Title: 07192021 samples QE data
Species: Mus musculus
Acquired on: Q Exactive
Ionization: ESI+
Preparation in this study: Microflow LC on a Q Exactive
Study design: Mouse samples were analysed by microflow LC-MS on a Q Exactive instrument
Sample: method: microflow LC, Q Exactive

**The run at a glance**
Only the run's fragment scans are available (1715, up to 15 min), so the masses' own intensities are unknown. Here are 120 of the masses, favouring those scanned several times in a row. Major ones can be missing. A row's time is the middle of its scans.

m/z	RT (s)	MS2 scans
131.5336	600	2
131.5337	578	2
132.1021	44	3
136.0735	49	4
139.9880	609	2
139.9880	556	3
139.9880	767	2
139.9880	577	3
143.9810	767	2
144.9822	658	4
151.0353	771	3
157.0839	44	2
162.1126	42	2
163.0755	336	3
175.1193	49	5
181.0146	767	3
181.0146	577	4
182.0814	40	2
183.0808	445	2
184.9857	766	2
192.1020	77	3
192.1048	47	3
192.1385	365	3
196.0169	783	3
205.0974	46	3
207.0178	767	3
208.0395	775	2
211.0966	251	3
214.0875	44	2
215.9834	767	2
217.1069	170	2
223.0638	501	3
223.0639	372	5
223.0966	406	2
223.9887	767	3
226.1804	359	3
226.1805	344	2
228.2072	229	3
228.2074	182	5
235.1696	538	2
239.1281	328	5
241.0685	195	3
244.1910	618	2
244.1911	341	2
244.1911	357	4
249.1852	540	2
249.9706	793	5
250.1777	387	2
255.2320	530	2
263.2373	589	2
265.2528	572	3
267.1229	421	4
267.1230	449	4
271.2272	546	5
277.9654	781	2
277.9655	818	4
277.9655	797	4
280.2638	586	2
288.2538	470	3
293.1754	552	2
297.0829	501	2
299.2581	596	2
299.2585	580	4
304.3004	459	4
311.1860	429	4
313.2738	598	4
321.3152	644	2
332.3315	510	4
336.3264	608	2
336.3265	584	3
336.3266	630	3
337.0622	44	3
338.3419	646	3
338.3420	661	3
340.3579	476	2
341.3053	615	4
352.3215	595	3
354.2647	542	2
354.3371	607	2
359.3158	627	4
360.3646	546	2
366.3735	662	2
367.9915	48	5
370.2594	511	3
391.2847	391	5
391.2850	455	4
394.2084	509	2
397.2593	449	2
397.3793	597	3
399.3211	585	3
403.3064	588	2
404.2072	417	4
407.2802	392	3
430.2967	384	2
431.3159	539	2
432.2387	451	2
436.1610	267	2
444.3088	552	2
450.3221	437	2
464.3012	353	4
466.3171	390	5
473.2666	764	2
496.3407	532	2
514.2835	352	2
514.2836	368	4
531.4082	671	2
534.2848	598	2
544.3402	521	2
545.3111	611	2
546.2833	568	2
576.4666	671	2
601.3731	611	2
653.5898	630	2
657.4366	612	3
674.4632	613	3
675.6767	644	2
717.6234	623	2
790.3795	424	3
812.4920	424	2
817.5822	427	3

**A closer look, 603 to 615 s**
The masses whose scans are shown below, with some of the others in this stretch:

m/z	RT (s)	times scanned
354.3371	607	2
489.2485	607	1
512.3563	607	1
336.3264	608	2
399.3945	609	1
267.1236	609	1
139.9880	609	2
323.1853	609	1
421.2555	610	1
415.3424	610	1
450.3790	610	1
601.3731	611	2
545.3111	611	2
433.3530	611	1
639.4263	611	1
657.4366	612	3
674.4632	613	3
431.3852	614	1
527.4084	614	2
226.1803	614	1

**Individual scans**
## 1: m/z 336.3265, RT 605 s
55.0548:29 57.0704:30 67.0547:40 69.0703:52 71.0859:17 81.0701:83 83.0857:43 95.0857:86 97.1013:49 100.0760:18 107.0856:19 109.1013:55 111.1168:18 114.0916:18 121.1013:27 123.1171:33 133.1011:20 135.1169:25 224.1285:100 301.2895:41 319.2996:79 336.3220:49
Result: The ion is C22H42NO+.
Annotated peaks: m/z 55.0548 C4H7+; m/z 57.0704 C4H9+; m/z 67.0547 C5H7+; m/z 69.0703 C5H9+; m/z 71.0859 C5H11+; m/z 81.0701 C6H9+; m/z 83.0857 C6H11+; m/z 95.0857 C7H11+; m/z 97.1013 C7H13+; m/z 100.0760 C5H10NO+; m/z 107.0856 C8H11+; m/z 109.1013 C8H13+; m/z 111.1168 C8H15+; m/z 114.0916 C6H12NO+; m/z 121.1013 C9H13+; m/z 123.1171 C9H15+; m/z 133.1011 C10H13+; m/z 135.1169 C10H15+; m/z 301.2895 C22H37+ (loss of H2O + NH3); m/z 319.2996 C22H39O+ (loss of NH3)

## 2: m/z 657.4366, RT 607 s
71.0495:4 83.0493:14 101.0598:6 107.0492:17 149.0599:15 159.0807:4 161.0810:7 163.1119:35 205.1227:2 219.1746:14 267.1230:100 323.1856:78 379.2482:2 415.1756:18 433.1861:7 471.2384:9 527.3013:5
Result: Tentatively CC(C)(C)c1cc(CCC(=O)OCC(CO)(CO)COC(=O)CCc2cc(C(C)(C)C)c(O)c(C(C)(C)C)c2)cc(C(C)(C)C)c1O (C39H60O8, [M+H]+).
Possible structures for C39H60O8 [M+H]+ (probability): 0.62 CC(C)(C)c1cc(CCC(=O)OCC(CO)(CO)COC(=O)CCc2cc(C(C)(C)C)c(O)c(C(C)(C)C)c2)cc(C(C)(C)C)c1O; 0.07 CC(C)(C)c1cc(CCC(=O)OCC(C)(COC(=O)CCc2cc(C(C)(C)C)c(O)c(C(C)(C)C)c2)C(O)O)cc(C(C)(C)C)c1O; 0.31 none of these
Annotated peaks: m/z 83.0493 C5H7O+; m/z 101.0598 C5H9O2+; m/z 107.0492 C7H7O+; m/z 149.0599 C9H9O2+; m/z 161.0810 C7H13O4+; m/z 163.1119 C11H15O+; m/z 219.1746 C15H23O+; m/z 267.1230 C14H19O5+; m/z 323.1856 C18H27O5+; m/z 415.1756 C23H27O7+; m/z 433.1861 C23H29O8+; m/z 471.2384 C27H35O7+; m/z 527.3013 C31H43O7+

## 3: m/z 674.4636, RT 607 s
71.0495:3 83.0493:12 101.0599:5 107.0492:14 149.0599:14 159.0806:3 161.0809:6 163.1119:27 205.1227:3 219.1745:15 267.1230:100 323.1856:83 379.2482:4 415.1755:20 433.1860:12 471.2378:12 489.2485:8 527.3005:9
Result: Elutes with scan 2, and the two masses fit one molecule, C39H60O8, as [M+H]+ there and [M+NH4]+ here. [M+NH4]+ of C39H60O8, probably CC(C)(C)c1cc(CCC(=O)OCC(CO)(CO)COC(=O)CCc2cc(C(C)(C)C)c(O)c(C(C)(C)C)c2)cc(C(C)(C)C)c1O.
Possible structures for C39H60O8 [M+NH4]+ (probability): 0.77 CC(C)(C)c1cc(CCC(=O)OCC(CO)(CO)COC(=O)CCc2cc(C(C)(C)C)c(O)c(C(C)(C)C)c2)cc(C(C)(C)C)c1O; 0.23 none of these
Annotated peaks: m/z 83.0493 C5H7O+; m/z 101.0599 C5H9O2+; m/z 107.0492 C7H7O+ hydroxybenzyl; m/z 149.0599 C9H9O2+; m/z 161.0809 C7H13O4+; m/z 163.1119 C11H15O+; m/z 219.1745 C15H23O+; m/z 267.1230 C14H19O5+; m/z 323.1856 C18H27O5+; m/z 433.1860 C23H29O8+; m/z 489.2485 C27H37O8+

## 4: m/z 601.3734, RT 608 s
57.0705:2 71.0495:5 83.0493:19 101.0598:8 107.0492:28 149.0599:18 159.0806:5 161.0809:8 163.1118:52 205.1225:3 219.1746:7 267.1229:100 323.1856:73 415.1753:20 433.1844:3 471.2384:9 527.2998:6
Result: Best ion formula, uncertain: C35H53O8+.
Possible structures for C35H52O8 [M+H]+ (probability): 0.16 CC(C)(C)c1cc(CCC(=O)OCC(CO)(CO)COC(=O)CCc2cc(C(C)(C)C)c(O)c(C(C)(C)C)c2)ccc1O (in silico); 0.84 none of these
Annotated peaks: m/z 71.0495 C4H7O+; m/z 83.0493 C5H7O+; m/z 101.0598 C5H9O2+; m/z 107.0492 C7H7O+; m/z 149.0599 C9H9O2+; m/z 159.0806 C11H11O+; m/z 161.0809 C7H13O4+; m/z 163.1118 C11H15O+; m/z 219.1746 C15H23O+; m/z 267.1229 C14H19O5+; m/z 323.1856 C18H27O5+; m/z 415.1753 C23H27O7+; m/z 471.2384 C27H35O7+; m/z 527.2998 C31H43O7+ (loss of C4H10O)

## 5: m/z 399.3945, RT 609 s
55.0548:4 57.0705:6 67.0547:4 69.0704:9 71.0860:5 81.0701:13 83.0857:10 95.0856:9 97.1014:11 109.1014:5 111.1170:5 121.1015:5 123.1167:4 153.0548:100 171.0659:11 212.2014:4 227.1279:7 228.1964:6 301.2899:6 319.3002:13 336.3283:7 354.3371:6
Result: By mass alone: 153.0548 C8H9O3+, 121.1015 C9H13+, 111.1170 C8H15+, 109.1014 C8H13+, 97.1014 C7H13+, 95.0856 C7H11+, 83.0857 C6H11+, 81.0701 C6H9+, 71.0860 C5H11+, 69.0704 C5H9+, 57.0705 C4H9+. No confident formula. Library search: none.

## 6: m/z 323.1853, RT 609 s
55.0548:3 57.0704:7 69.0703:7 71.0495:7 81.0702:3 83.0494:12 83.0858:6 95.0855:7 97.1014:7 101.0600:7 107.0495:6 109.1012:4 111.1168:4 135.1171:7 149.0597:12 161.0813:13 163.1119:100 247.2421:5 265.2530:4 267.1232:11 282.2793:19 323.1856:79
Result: Losses from the precursor: C4H8 to 267.1232. Candidate ion formulas, none certain: C18H27O5+, score 0.65. If C18H27O5+: peaks explained: 267.1232 C14H19O5+, 163.1119 C11H15O+, 161.0813 C7H13O4+, 149.0597 C9H9O2+, 135.1171 C10H15+, 111.1168 C8H15+, 107.0495 C7H7O+, 101.0600 C5H9O2+, 97.1014 C7H13+, 95.0855 C7H11+, 83.0858 C6H11+, 83.0494 C5H7O+, 71.0495 C4H7O+, 69.0703 C5H9+, 57.0704 C4H9+. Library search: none.

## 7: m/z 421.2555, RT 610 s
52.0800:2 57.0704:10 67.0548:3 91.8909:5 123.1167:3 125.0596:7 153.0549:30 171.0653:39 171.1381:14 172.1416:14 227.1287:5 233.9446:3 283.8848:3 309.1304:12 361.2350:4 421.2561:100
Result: C22H38NaO6+; most likely C22H38O6 as [M+Na]+. No structure assigned.
Annotated peaks: m/z 57.0704 C4H9+; m/z 67.0548 C5H7+; m/z 123.1167 C9H15+; m/z 125.0596 C7H9O2+; m/z 153.0549 C8H9O3+; m/z 171.0653 C8H11O4+; m/z 171.1381 C10H19O2+; m/z 227.1287 C12H19O4+; m/z 309.1304 C14H22NaO6+; m/z 361.2350 C20H34NaO4+ (loss of C2H4O2); m/z 421.2561 precursor

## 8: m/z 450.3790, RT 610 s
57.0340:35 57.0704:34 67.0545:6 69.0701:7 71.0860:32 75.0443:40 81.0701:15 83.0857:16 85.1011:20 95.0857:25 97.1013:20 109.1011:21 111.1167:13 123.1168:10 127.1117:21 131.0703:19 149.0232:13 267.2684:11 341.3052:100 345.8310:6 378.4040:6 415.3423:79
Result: Tentatively 3-(2,3-Dihydroxypropoxy)-2-hydroxypropyl stearate, CCCCCCCCCCCCCCCCCC(=O)OCC(O)COCC(O)CO or a related isomer (C24H48O6, [M+NH4]+).
Annotated peaks: m/z 57.0340 C3H5O+; m/z 57.0704 C4H9+; m/z 67.0545 C5H7+; m/z 69.0701 C5H9+; m/z 71.0860 C5H11+; m/z 75.0443 C3H7O2+; m/z 81.0701 C6H9+; m/z 83.0857 C6H11+; m/z 85.1011 C6H13+; m/z 95.0857 C7H11+; m/z 97.1013 C7H13+; m/z 109.1011 C8H13+; m/z 111.1167 C8H15+; m/z 123.1168 C9H15+; m/z 127.1117 C8H15O+; m/z 131.0703 C6H11O3+; m/z 341.3052 C21H41O3+; m/z 415.3423 C24H47O5+ (loss of H2O + NH3)

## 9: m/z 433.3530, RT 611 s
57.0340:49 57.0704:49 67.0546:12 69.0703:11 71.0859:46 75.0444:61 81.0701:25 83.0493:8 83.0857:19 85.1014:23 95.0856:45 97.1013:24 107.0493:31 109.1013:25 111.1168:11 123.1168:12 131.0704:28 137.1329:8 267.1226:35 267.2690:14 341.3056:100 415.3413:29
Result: Comes out with scan 8, and the two masses fit one molecule, C24H48O6, as [M+NH4]+ there and [M+H]+ here. Tentatively 3-(2,3-Dihydroxypropoxy)-2-hydroxypropyl stearate, CCCCCCCCCCCCCCCCCC(=O)OCC(O)COCC(O)CO or a related isomer (C24H48O6, [M+H]+). Likely class: Glycerolipids.
Annotated peaks: m/z 57.0340 C3H5O+; m/z 57.0704 C4H9+; m/z 67.0546 C5H7+; m/z 69.0703 C5H9+; m/z 71.0859 C5H11+; m/z 75.0444 C3H7O2+; m/z 81.0701 C6H9+; m/z 83.0493 C5H7O+; m/z 83.0857 C6H11+; m/z 85.1014 C6H13+; m/z 95.0856 C7H11+; m/z 97.1013 C7H13+; m/z 107.0493 C7H7O+; m/z 109.1013 C8H13+; m/z 111.1168 C8H15+; m/z 123.1168 C9H15+; m/z 131.0704 C6H11O3+; m/z 137.1329 C10H17+; m/z 267.2690 C18H35O+; m/z 341.3056 C21H41O3+ (loss of C3H8O3); m/z 415.3413 C24H47O5+ (loss of H2O)

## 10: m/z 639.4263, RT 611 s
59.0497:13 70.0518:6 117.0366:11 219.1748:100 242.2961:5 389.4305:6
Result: Best ion formula, uncertain: C39H59O7+.
Possible structures for C39H60O8 [M+H-H2O]+ (probability): 0.11 CC(C)(C)c1cc(CCC(=O)OCC(CO)(CO)COC(=O)CCc2cc(C(C)(C)C)c(O)c(C(C)(C)C)c2)cc(C(C)(C)C)c1O; 0.89 none of these
Annotated peaks: m/z 59.0497 C3H7O+; m/z 219.1748 C15H23O+

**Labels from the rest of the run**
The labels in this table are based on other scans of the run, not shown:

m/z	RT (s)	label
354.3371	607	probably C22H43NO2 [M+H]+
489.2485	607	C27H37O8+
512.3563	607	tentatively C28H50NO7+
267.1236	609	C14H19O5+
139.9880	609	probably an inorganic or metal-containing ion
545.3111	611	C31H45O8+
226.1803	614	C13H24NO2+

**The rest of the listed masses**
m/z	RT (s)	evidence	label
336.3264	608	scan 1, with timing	probably [M+H-H2O]+ of the molecule that gives 354.3371 (C22H43NO2)
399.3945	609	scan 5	unlabelled
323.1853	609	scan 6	unlabelled
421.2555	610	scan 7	probably C22H38O6 [M+Na]+
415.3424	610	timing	probably [M+H-H2O]+ of the molecule that gives 433.3530 (C24H48O6), usually a lab contaminant
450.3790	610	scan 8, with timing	probably [M+NH4]+ of the molecule that gives 433.3530 (C24H48O6), usually a lab contaminant
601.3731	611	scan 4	tentatively C35H53O8+
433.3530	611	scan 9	tentatively 3-(2,3-Dihydroxypropoxy)-2-hydroxypropyl stearate or an isomer, C24H48O6 [M+H]+, usually a lab contaminant
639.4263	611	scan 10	tentatively C39H59O7+
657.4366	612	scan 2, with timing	probably [M+H]+ of the molecule that gives 674.4632 (C39H60O8), usually a lab contaminant
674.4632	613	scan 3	likely CC(C)(C)c1cc(CCC(=O)OCC(CO)(CO)COC(=O)CCc2cc(C(C)(C)C)c(O)c(C(C)(C)C)c2)cc(C(C)(C)C)c1O, C39H60O8 [M+NH4]+, usually a lab contaminant
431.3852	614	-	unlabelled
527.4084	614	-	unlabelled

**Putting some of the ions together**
- At 607 s, 2 masses probably come from one molecule, C22H43NO2: 354.3371 [M+H]+ and 336.3264 [M+H-H2O]+.
- At 611 s, 3 masses probably come from one molecule, tentatively 3-(2,3-Dihydroxypropoxy)-2-hydroxypropyl stearate or an isomer (C24H48O6), usually a lab contaminant: 433.3530 [M+H]+, 450.3790 [M+NH4]+ and 415.3424 [M+H-H2O]+.
- At 613 s, 2 masses probably come from one molecule, likely CC(C)(C)c1cc(CCC(=O)OCC(CO)(CO)COC(=O)CCc2cc(C(C)(C)C)c(O)c(C(C)(C)C)c2)cc(C(C)(C)C)c1O (C39H60O8), usually a lab contaminant: 674.4632 [M+NH4]+ and 657.4366 [M+H]+.